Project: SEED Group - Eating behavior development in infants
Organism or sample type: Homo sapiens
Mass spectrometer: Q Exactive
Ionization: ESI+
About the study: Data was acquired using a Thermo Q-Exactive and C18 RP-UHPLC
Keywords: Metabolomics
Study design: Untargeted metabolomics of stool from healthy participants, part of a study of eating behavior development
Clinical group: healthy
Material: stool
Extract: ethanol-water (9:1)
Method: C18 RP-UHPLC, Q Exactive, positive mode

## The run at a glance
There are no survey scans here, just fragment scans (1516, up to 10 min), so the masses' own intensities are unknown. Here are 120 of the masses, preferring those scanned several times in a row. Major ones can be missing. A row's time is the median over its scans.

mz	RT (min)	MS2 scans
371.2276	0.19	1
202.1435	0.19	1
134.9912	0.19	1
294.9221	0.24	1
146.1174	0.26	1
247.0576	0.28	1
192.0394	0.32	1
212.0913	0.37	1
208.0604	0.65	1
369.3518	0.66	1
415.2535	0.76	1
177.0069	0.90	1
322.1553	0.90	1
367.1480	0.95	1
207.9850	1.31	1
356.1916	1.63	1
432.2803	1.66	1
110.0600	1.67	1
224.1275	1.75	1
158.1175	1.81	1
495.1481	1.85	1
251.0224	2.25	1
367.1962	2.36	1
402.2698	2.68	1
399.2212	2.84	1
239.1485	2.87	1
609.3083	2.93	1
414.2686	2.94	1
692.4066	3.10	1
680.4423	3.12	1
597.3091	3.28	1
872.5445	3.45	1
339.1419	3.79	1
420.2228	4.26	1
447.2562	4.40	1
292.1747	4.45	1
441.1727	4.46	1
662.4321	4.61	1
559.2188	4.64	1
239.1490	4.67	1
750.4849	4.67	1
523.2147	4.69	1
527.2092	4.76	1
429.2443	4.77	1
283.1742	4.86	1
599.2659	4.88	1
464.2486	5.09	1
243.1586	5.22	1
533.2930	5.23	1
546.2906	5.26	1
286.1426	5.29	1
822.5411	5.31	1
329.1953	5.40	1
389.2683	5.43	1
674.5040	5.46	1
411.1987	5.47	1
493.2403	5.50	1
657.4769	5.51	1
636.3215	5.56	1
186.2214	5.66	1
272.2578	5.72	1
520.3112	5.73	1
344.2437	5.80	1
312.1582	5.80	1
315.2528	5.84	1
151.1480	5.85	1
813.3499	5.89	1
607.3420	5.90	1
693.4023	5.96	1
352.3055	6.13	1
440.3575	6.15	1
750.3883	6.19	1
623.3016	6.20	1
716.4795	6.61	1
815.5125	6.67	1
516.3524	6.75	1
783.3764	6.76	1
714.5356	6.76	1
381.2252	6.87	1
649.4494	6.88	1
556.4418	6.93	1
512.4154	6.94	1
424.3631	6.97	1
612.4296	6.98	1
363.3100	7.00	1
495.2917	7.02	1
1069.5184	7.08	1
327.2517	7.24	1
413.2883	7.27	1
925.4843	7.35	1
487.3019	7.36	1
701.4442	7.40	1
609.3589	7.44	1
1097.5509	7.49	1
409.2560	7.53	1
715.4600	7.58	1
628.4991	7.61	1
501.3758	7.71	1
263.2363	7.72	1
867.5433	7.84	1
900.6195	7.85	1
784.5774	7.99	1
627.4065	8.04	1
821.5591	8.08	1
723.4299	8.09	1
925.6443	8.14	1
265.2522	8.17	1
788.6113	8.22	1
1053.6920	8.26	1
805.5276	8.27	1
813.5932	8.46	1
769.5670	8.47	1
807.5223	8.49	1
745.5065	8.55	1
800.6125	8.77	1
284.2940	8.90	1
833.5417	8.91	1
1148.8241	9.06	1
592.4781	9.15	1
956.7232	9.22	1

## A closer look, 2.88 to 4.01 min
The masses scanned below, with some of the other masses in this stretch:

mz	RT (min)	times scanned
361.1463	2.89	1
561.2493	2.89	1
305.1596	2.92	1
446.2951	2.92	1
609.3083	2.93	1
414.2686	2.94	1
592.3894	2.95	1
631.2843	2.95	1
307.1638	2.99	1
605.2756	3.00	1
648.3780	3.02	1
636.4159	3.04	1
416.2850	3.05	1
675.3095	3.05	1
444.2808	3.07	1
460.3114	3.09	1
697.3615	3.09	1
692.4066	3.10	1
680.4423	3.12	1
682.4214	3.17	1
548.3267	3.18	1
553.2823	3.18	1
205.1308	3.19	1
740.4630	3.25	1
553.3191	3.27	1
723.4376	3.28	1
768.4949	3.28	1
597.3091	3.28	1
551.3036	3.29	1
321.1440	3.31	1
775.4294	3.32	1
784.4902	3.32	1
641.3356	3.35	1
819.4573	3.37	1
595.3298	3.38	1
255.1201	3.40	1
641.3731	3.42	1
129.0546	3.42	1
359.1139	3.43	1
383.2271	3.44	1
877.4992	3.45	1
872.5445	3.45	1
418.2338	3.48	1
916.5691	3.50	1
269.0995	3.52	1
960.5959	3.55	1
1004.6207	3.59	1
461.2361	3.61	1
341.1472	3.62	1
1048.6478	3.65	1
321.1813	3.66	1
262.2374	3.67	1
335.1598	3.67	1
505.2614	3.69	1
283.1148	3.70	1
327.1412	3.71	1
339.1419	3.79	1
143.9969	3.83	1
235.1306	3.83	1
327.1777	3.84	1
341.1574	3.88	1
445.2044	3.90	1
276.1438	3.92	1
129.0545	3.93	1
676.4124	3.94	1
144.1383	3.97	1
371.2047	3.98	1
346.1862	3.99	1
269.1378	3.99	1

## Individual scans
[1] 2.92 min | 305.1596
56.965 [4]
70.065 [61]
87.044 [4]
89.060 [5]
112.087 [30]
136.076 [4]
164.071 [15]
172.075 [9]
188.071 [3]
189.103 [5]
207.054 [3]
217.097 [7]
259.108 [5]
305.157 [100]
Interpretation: Fragments with one fitting formula: 89.060 C4H9O2+, 87.044 C4H7O2+, 70.065 C4H8N+. Often a marker: 70.065 (proline immonium); isomers are possible. Tentative formulas, best first: C15H21N4O3+ 0.13.

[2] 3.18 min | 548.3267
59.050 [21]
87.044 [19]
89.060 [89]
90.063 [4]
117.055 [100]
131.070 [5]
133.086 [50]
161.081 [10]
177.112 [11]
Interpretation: [M+NH4]+ of C23H46O13, probably COC(=O)COCCOCCOCCOCCOCCOCCOCCOCCOCCOCCO. Class: Carboxylic acids and derivatives.
Annotated peaks:
- 59.050 = C3H7O+
- 87.044 = C4H7O2+
- 89.060 = C4H9O2+
- 117.055 = C5H9O3+
- 131.070 = C6H11O3+
- 161.081 = C7H13O4+
- 177.112 = C8H17O4+
Ranked candidates for C23H46O13 [M+NH4]+:
- COC(=O)COCCOCCOCCOCCOCCOCCOCCOCCOCCOCCO 72%
- O=C(O)CCOCCOCCOCCOCCOCCOCCOCCOCCOCCOCCO 4%
- none of these 24%

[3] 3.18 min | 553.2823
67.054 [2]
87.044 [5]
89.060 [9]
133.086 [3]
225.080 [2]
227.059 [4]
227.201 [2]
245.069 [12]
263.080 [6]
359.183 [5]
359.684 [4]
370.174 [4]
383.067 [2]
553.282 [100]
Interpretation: Elutes with scan 2, and together they fit one molecule, C23H46O13, as [M+NH4]+ there and [M+Na]+ here. That would make the ion C23H46NaO13+.

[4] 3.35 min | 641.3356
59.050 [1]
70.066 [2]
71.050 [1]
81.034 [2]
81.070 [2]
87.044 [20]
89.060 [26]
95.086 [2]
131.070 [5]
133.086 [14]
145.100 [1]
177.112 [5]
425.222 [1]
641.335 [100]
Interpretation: Ion formula probably C27H54NaO15+. This ion alone may not settle the call.
Annotated peaks:
- 59.050 = C3H7O+
- 71.050 = C4H7O+
- 81.034 = C5H5O+
- 81.070 = C6H9+
- 87.044 = C4H7O2+
- 89.060 = C4H9O2+
- 95.086 = C7H11+
- 131.070 = C6H11O3+
- 145.100 = C11H13+
- 177.112 = C8H17O4+
- 641.335 = C27H54NaO15+ (precursor)

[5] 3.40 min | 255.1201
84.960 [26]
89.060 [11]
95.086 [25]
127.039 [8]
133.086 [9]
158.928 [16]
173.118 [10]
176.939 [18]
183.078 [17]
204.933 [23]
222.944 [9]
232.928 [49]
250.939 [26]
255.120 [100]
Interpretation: Ion C11H20NaO5+, likely [M+Na]+ of C11H20O5; structure open.

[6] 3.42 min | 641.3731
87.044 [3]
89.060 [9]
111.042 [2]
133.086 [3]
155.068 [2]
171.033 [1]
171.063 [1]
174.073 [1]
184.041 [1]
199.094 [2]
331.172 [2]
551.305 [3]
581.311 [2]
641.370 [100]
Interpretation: Fragments with one fitting formula: 89.060 C4H9O2+, 87.044 C4H7O2+. Often a marker: 89.060 (polyethylene glycol unit); isomers are possible.

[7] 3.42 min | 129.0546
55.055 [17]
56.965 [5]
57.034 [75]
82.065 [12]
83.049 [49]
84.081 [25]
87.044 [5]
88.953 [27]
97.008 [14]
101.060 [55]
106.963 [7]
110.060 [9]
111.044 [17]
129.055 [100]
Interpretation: Precursor loses H2O to 111.044, CO to 101.060, CH2O2 to 83.049, C2H2O3 to 55.055. Fragments with one fitting formula: 111.044 C6H7O2+, 101.060 C5H9O2+, 87.044 C4H7O2+, 83.049 C5H7O+, 57.034 C3H5O+, 55.055 C4H7+.

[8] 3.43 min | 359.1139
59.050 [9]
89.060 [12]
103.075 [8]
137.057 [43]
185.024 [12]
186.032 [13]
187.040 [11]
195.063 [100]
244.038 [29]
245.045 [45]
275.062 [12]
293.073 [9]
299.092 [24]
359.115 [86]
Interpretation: Ion formula probably C16H23O7S+. A better scan would help confirm this.

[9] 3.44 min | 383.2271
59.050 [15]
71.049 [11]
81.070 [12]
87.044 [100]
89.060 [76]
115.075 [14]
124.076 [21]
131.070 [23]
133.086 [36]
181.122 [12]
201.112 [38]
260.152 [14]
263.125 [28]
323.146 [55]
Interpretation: Ion C17H35O9+, likely [M+H]+ of C17H34O9; structure open.
Annotated peaks:
- 59.050 = C3H7O+
- 71.049 = C4H7O+
- 81.070 = C6H9+
- 87.044 = C4H7O2+
- 89.060 = C4H9O2+
- 115.075 = C6H11O2+
- 131.070 = C6H11O3+
- 181.122 = C11H17O2+
- 201.112 = C10H17O4+

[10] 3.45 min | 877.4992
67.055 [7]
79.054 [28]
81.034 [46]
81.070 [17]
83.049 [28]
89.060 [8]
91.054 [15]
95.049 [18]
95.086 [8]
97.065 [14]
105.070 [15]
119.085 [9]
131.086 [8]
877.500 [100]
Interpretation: [M+Na]+ of C38H78O20; best candidate, uncertain: OCCOCCOCCOCCOCCOCCOCCOCCOCCOCCOCCOCCOCCOCCOCCOCCOCCOCCOCCO. Class: Organooxygen compounds. This ion alone may not settle the call.
Annotated peaks:
- 67.055 = C5H7+
- 79.054 = C6H7+
- 81.034 = C5H5O+
- 81.070 = C6H9+
- 83.049 = C5H7O+
- 89.060 = C4H9O2+
- 91.054 = C7H7+
- 95.049 = C6H7O+
- 95.086 = C7H11+
- 97.065 = C6H9O+
- 105.070 = C8H9+
- 119.085 = C9H11+
- 131.086 = C10H11+
- 877.500 = C38H78NaO20+ (precursor)

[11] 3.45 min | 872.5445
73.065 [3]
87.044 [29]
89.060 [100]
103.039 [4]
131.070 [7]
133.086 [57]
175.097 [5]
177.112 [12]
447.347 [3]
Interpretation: Elutes with scan 10, and the two masses fit one molecule, C38H78O20, as [M+Na]+ there and [M+NH4]+ here. [M+NH4]+ of C38H78O20, probably OCCOCCOCCOCCOCCOCCOCCOCCOCCOCCOCCOCCOCCOCCOCCOCCOCCOCCOCCO. Class: Organooxygen compounds.
Annotated peaks:
- 87.044 = C4H7O2+
- 89.060 = C4H9O2+
- 103.039 = C4H7O3+
- 131.070 = C6H11O3+
- 175.097 = C8H15O4+
- 177.112 = C8H17O4+
Ranked candidates for C38H78O20 [M+NH4]+:
- OCCOCCOCCOCCOCCOCCOCCOCCOCCOCCOCCOCCOCCOCCOCCOCCOCCOCCOCCO 73%
- none of these 27%

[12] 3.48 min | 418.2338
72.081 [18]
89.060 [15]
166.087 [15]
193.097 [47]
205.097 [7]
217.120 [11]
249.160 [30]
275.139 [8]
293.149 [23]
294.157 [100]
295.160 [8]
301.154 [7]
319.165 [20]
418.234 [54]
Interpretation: Fragments with one fitting formula: 89.060 C4H9O2+, 72.081 C4H10N+. Tentative formulas, best first: C22H32N3O5+ 0.29.

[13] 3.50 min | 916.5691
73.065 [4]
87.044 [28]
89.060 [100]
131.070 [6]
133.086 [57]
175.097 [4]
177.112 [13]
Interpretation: [M+NH4]+ of C40H82O21, probably OCCOCCOCCOCCOCCOCCOCCOCCOCCOCCOCCOCCOCCOCCOCCOCCOCCOCCOCCOCCO. Class: Organooxygen compounds.
Annotated peaks:
- 87.044 = C4H7O2+
- 89.060 = C4H9O2+
- 131.070 = C6H11O3+
- 177.112 = C8H17O4+
Ranked candidates for C40H82O21 [M+NH4]+:
- OCCOCCOCCOCCOCCOCCOCCOCCOCCOCCOCCOCCOCCOCCOCCOCCOCCOCCOCCOCCO 77%
- none of these 23%

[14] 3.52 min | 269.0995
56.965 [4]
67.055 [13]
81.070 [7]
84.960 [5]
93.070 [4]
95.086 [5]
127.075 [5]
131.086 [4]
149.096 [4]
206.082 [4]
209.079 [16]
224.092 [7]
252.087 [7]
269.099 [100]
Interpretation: Precursor loses C2H4O2 to 209.079. Fragments with one fitting formula: 131.086 C10H11+, 127.075 C7H11O2+, 95.086 C7H11+, 93.070 C7H9+, 81.070 C6H9+, 67.055 C5H7+.

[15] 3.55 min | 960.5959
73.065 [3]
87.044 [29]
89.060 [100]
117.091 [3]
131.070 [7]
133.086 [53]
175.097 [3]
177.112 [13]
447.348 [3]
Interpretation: [M+NH4]+ of C42H86O22, probably OCCOCCOCCOCCOCCOCCOCCOCCOCCOCCOCCOCCOCCOCCOCCOCCOCCOCCOCCOCCOCCO. A better scan would help confirm this.
Annotated peaks:
- 87.044 = C4H7O2+
- 89.060 = C4H9O2+
- 131.070 = C6H11O3+
- 177.112 = C8H17O4+
Ranked candidates for C42H86O22 [M+NH4]+:
- OCCOCCOCCOCCOCCOCCOCCOCCOCCOCCOCCOCCOCCOCCOCCOCCOCCOCCOCCOCCOCCO 72%
- none of these 28%

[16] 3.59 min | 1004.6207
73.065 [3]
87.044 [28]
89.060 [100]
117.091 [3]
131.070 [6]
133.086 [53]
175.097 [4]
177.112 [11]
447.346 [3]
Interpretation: [M+NH4]+ of C44H90O23, probably OCCOCCOCCOCCOCCOCCOCCOCCOCCOCCOCCOCCOCCOCCOCCOCCOCCOCCOCCOCCOCCOCCO. Class: Organooxygen compounds.
Annotated peaks:
- 87.044 = C4H7O2+
- 89.060 = C4H9O2+
- 131.070 = C6H11O3+
- 177.112 = C8H17O4+
Ranked candidates for C44H90O23 [M+NH4]+:
- OCCOCCOCCOCCOCCOCCOCCOCCOCCOCCOCCOCCOCCOCCOCCOCCOCCOCCOCCOCCOCCOCCO 75%
- none of these 25%

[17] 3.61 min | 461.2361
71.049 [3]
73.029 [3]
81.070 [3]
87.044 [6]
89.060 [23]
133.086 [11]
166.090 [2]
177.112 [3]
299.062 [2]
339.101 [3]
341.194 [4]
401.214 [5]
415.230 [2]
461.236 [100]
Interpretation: Ion C20H38NaO10+, likely [M+Na]+ of C20H38O10; structure open. This ion alone may not settle the call.
Annotated peaks:
- 71.049 = C4H7O+
- 73.029 = C3H5O2+
- 81.070 = C6H9+
- 87.044 = C4H7O2+
- 89.060 = C4H9O2+
- 177.112 = C8H17O4+
- 401.214 = C18H34NaO8+
- 415.230 = C19H36NaO8+
- 461.236 = C20H38NaO10+ (precursor)

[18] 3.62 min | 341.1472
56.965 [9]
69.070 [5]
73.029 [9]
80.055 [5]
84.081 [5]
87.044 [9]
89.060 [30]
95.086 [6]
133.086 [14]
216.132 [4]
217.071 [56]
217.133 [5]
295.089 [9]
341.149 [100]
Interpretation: Ion formula probably C17H22N2NaO4+. A better scan would help confirm this.
Annotated peaks:
- 69.070 = C5H9+
- 73.029 = C3H5O2+
- 84.081 = C5H10N+
- 87.044 = C4H7O2+
- 95.086 = C7H11+
- 217.071 = C10H12NNaO3+•
- 217.133 = C13H17N2O+
- 341.149 = C17H22N2NaO4+ (precursor)

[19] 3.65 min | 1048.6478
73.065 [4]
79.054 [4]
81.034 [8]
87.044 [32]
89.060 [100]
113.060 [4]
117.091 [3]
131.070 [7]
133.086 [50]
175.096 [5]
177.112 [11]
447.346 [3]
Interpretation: [M+NH4]+ of C46H94O24; best candidate, uncertain: OCCOCCOCCOCCOCCOCCOCCOCCOCCOCCOCCOCCOCCOCCOCCOCCOCCOCCOCCOCCOCCOCCOCCO. A better scan would help confirm this.
Annotated peaks:
- 73.065 = C4H9O+
- 79.054 = C6H7+
- 81.034 = C5H5O+
- 87.044 = C4H7O2+
- 89.060 = C4H9O2+
- 131.070 = C6H11O3+
- 175.096 = C8H15O4+
- 177.112 = C8H17O4+
Ranked candidates for C46H94O24 [M+NH4]+:
- OCCOCCOCCOCCOCCOCCOCCOCCOCCOCCOCCOCCOCCOCCOCCOCCOCCOCCOCCOCCOCCOCCOCCO 61%
- none of these 39%

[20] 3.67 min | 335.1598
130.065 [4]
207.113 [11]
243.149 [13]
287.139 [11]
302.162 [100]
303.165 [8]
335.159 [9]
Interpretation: Ion formula probably C17H23N2O5+. A better scan would help confirm this.

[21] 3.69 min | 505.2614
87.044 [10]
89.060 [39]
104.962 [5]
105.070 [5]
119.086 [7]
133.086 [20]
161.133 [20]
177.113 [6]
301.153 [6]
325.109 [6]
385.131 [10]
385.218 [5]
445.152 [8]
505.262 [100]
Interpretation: Ion C22H42NaO11+, likely [M+Na]+ of C22H42O11; structure open. This ion alone may not settle the call.
Annotated peaks:
- 87.044 = C4H7O2+
- 89.060 = C4H9O2+
- 105.070 = C8H9+
- 119.086 = C9H11+
- 161.133 = C12H17+
- 177.113 = C8H17O4+
- 325.109 = C10H22NaO10+
- 385.218 = C18H34NaO7+
- 505.262 = C22H42NaO11+ (precursor)

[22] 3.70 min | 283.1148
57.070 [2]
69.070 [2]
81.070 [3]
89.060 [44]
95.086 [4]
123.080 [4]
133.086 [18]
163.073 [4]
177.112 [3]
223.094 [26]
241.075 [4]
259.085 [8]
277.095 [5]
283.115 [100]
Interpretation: Ion C12H20NaO6+, likely [M+Na]+ of C12H20O6; structure open.
Annotated peaks:
- 57.070 = C4H9+
- 69.070 = C5H9+
- 81.070 = C6H9+
- 89.060 = C4H9O2+
- 95.086 = C7H11+
- 123.080 = C8H11O+
- 163.073 = C8H12NaO2+
- 177.112 = C8H17O4+
- 223.094 = C10H16NaO4+
- 283.115 = C12H20NaO6+ (precursor)

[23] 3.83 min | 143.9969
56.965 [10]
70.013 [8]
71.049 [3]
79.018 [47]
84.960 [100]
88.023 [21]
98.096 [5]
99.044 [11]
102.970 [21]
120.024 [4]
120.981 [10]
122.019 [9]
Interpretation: Likely inorganic or metal-containing ion. A better scan would help confirm this.

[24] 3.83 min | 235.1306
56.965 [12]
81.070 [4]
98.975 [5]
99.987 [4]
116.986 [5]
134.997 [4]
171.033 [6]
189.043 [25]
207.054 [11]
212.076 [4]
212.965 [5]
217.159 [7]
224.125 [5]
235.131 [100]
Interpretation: Ion formula probably C12H20NaO3+. A better scan would help confirm this.

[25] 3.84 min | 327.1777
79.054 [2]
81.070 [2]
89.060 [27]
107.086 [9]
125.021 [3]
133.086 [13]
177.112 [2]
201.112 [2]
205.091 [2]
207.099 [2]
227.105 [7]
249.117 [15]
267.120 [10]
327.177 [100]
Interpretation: Ion C15H28NaO6+, likely [M+Na]+ of C15H28O6; structure open. A better scan would help confirm this.
Annotated peaks:
- 79.054 = C6H7+
- 81.070 = C6H9+
- 89.060 = C4H9O2+
- 107.086 = C8H11+
- 125.021 = C4H6NaO3+
- 177.112 = C8H17O4+
- 201.112 = C10H17O4+
- 207.099 = C10H16NaO3+
- 267.120 = C12H20NaO5+
- 327.177 = C15H28NaO6+ (precursor)

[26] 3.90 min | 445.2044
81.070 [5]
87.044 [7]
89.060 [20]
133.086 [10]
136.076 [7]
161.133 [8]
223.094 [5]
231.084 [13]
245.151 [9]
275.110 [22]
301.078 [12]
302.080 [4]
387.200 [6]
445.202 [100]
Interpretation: Ion C19H34NaO10+, likely [M+Na]+ of C19H34O10; structure open.
Annotated peaks:
- 81.070 = C6H9+
- 87.044 = C4H7O2+
- 89.060 = C4H9O2+
- 161.133 = C12H17+
- 223.094 = C10H16NaO4+
- 231.084 = C8H16NaO6+
- 245.151 = C14H22NaO2+
- 275.110 = C10H20NaO7+
- 445.202 = C19H34NaO10+ (precursor)

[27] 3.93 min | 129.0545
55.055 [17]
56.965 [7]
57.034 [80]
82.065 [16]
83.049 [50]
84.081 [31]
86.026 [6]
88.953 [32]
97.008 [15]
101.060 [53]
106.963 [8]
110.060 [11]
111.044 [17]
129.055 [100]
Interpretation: Precursor loses H2O to 111.044, CO to 101.060, CH2O2 to 83.049, C2H2O3 to 55.055. Fragments with one fitting formula: 111.044 C6H7O2+, 101.060 C5H9O2+, 83.049 C5H7O+, 57.034 C3H5O+, 55.055 C4H7+.

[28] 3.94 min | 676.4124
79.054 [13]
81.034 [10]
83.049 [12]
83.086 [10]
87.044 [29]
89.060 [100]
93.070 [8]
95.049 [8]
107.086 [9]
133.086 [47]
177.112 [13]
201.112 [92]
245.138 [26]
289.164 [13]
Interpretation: Ion C30H62NO15+, likely [M+NH4]+ of C30H58O15; structure open.
Annotated peaks:
- 79.054 = C6H7+
- 81.034 = C5H5O+
- 83.049 = C5H7O+
- 83.086 = C6H11+
- 87.044 = C4H7O2+
- 89.060 = C4H9O2+
- 93.070 = C7H9+
- 95.049 = C6H7O+
- 107.086 = C8H11+
- 177.112 = C8H17O4+
- 201.112 = C10H17O4+
- 245.138 = C12H21O5+
- 289.164 = C14H25O6+
Ranked candidates for C30H58O15 [M+NH4]+:
- O=C(O)CCCCCCC(=O)OCCOCCOCCOCCOCCOCCOCCOCCOCCOCCOCCO (in silico) 7%
- O=C(CCCCCCC(=O)OCCOCCOCCOCCOCCOCCO)OCCOCCOCCOCCOCCO (in silico) 4%
- none of these 89%

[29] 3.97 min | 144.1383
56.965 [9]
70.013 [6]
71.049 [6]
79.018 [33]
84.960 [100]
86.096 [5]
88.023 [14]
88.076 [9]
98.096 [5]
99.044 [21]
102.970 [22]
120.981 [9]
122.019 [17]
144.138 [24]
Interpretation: Ion formula probably C8H18NO+. Much of the strong signal is not assigned to this ion.

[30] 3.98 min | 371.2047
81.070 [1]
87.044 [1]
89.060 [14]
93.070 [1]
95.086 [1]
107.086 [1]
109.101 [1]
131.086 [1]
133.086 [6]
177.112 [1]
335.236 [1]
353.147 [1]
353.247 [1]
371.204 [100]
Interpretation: Ion formula probably C22H28NO4+. What was isolated is the M+1 isotope of that ion.

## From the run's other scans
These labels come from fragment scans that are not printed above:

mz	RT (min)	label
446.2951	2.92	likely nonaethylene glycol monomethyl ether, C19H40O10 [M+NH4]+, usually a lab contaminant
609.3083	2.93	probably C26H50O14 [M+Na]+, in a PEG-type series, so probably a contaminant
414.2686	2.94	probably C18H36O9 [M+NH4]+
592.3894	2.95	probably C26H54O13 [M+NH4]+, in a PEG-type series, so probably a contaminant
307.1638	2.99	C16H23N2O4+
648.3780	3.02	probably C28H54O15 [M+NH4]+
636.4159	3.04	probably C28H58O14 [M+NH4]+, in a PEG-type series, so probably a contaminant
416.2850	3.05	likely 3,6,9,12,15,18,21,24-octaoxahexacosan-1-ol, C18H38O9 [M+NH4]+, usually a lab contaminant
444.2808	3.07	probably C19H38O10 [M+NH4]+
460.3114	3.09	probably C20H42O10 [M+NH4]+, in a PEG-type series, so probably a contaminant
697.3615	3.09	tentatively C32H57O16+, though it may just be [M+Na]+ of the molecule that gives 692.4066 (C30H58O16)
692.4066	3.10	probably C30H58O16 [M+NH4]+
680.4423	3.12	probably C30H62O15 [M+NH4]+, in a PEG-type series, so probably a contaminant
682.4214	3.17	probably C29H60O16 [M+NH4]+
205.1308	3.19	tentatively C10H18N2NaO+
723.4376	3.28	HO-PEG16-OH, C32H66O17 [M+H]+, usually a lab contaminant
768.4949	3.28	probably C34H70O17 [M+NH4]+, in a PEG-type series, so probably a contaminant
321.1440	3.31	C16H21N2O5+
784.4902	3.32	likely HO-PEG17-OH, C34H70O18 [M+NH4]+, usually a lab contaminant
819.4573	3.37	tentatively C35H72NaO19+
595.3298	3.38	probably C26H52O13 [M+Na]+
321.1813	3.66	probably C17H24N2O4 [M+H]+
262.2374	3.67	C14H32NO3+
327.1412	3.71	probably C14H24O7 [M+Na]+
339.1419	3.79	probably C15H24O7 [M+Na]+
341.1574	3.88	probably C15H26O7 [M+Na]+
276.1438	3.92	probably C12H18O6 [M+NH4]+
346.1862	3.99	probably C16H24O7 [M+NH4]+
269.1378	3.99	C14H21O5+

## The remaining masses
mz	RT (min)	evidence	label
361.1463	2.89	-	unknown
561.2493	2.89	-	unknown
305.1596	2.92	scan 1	unknown
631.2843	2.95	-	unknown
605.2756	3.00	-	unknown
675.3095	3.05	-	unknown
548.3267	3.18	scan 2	likely COC(=O)COCCOCCOCCOCCOCCOCCOCCOCCOCCOCCO, C23H46O13 [M+NH4]+, usually a lab contaminant
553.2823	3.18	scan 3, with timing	probably [M+Na]+ of the molecule that gives 548.3267 (likely COC(=O)COCCOCCOCCOCCOCCOCCOCCOCCOCCOCCO), usually a lab contaminant
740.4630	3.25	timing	probably [M+NH4]+ of the molecule that gives 723.4376 (HO-PEG16-OH), usually a lab contaminant
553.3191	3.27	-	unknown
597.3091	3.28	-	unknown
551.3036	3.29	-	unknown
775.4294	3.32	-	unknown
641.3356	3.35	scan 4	tentatively C27H54NaO15+
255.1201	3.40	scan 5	probably C11H20O5 [M+Na]+
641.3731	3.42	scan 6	unknown
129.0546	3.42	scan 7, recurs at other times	unknown (perhaps background, or a peak's tail)
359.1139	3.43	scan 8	tentatively C16H23O7S+
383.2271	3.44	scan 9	probably C17H34O9 [M+H]+
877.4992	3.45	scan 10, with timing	probably [M+Na]+ of the molecule that gives 872.5445 (C38H78O20), usually a lab contaminant
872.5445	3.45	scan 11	likely OCCOCCOCCOCCOCCOCCOCCOCCOCCOCCOCCOCCOCCOCCOCCOCCOCCOCCOCCO, C38H78O20 [M+NH4]+, usually a lab contaminant
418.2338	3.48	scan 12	unknown
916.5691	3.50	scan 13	likely OCCOCCOCCOCCOCCOCCOCCOCCOCCOCCOCCOCCOCCOCCOCCOCCOCCOCCOCCOCCO, C40H82O21 [M+NH4]+, usually a lab contaminant
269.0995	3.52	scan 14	unknown
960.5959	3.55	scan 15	likely OCCOCCOCCOCCOCCOCCOCCOCCOCCOCCOCCOCCOCCOCCOCCOCCOCCOCCOCCOCCOCCO, C42H86O22 [M+NH4]+, usually a lab contaminant
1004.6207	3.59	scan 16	likely OCCOCCOCCOCCOCCOCCOCCOCCOCCOCCOCCOCCOCCOCCOCCOCCOCCOCCOCCOCCOCCOCCO, C44H90O23 [M+NH4]+, usually a lab contaminant
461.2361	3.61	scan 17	probably C20H38O10 [M+Na]+
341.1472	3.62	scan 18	tentatively C17H22N2NaO4+
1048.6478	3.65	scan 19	tentatively OCCOCCOCCOCCOCCOCCOCCOCCOCCOCCOCCOCCOCCOCCOCCOCCOCCOCCOCCOCCOCCOCCOCCO, C46H94O24 [M+NH4]+, usually a lab contaminant
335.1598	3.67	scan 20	tentatively C17H23N2O5+
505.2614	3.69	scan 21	probably C22H42O11 [M+Na]+
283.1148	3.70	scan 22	probably C12H20O6 [M+Na]+
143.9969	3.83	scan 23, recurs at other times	probably an inorganic or metal-containing ion (perhaps background, or a peak's tail)
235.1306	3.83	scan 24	tentatively C12H20NaO3+
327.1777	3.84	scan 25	probably C15H28O6 [M+Na]+
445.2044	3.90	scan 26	probably C19H34O10 [M+Na]+
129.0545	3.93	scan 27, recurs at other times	unknown (perhaps background, or a peak's tail)
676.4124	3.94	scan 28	probably C30H58O15 [M+NH4]+
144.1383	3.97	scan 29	tentatively C8H18NO+ (the spectrum may be mixed)
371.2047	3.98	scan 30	perhaps an isotope peak of C22H28NO4+

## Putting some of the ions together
- At 3.18 min, 2 masses probably come from one molecule, likely COC(=O)COCCOCCOCCOCCOCCOCCOCCOCCOCCOCCO (C23H46O13), usually a lab contaminant: 548.3267 [M+NH4]+ and 553.2823 [M+Na]+.
- At 3.28 min, 2 masses probably come from one molecule, HO-PEG16-OH (C32H66O17), usually a lab contaminant: 723.4376 [M+H]+ and 740.4630 [M+NH4]+.
- At 3.45 min, 2 masses probably come from one molecule, likely OCCOCCOCCOCCOCCOCCOCCOCCOCCOCCOCCOCCOCCOCCOCCOCCOCCOCCOCCO (C38H78O20), usually a lab contaminant: 872.5445 [M+NH4]+ and 877.4992 [M+Na]+.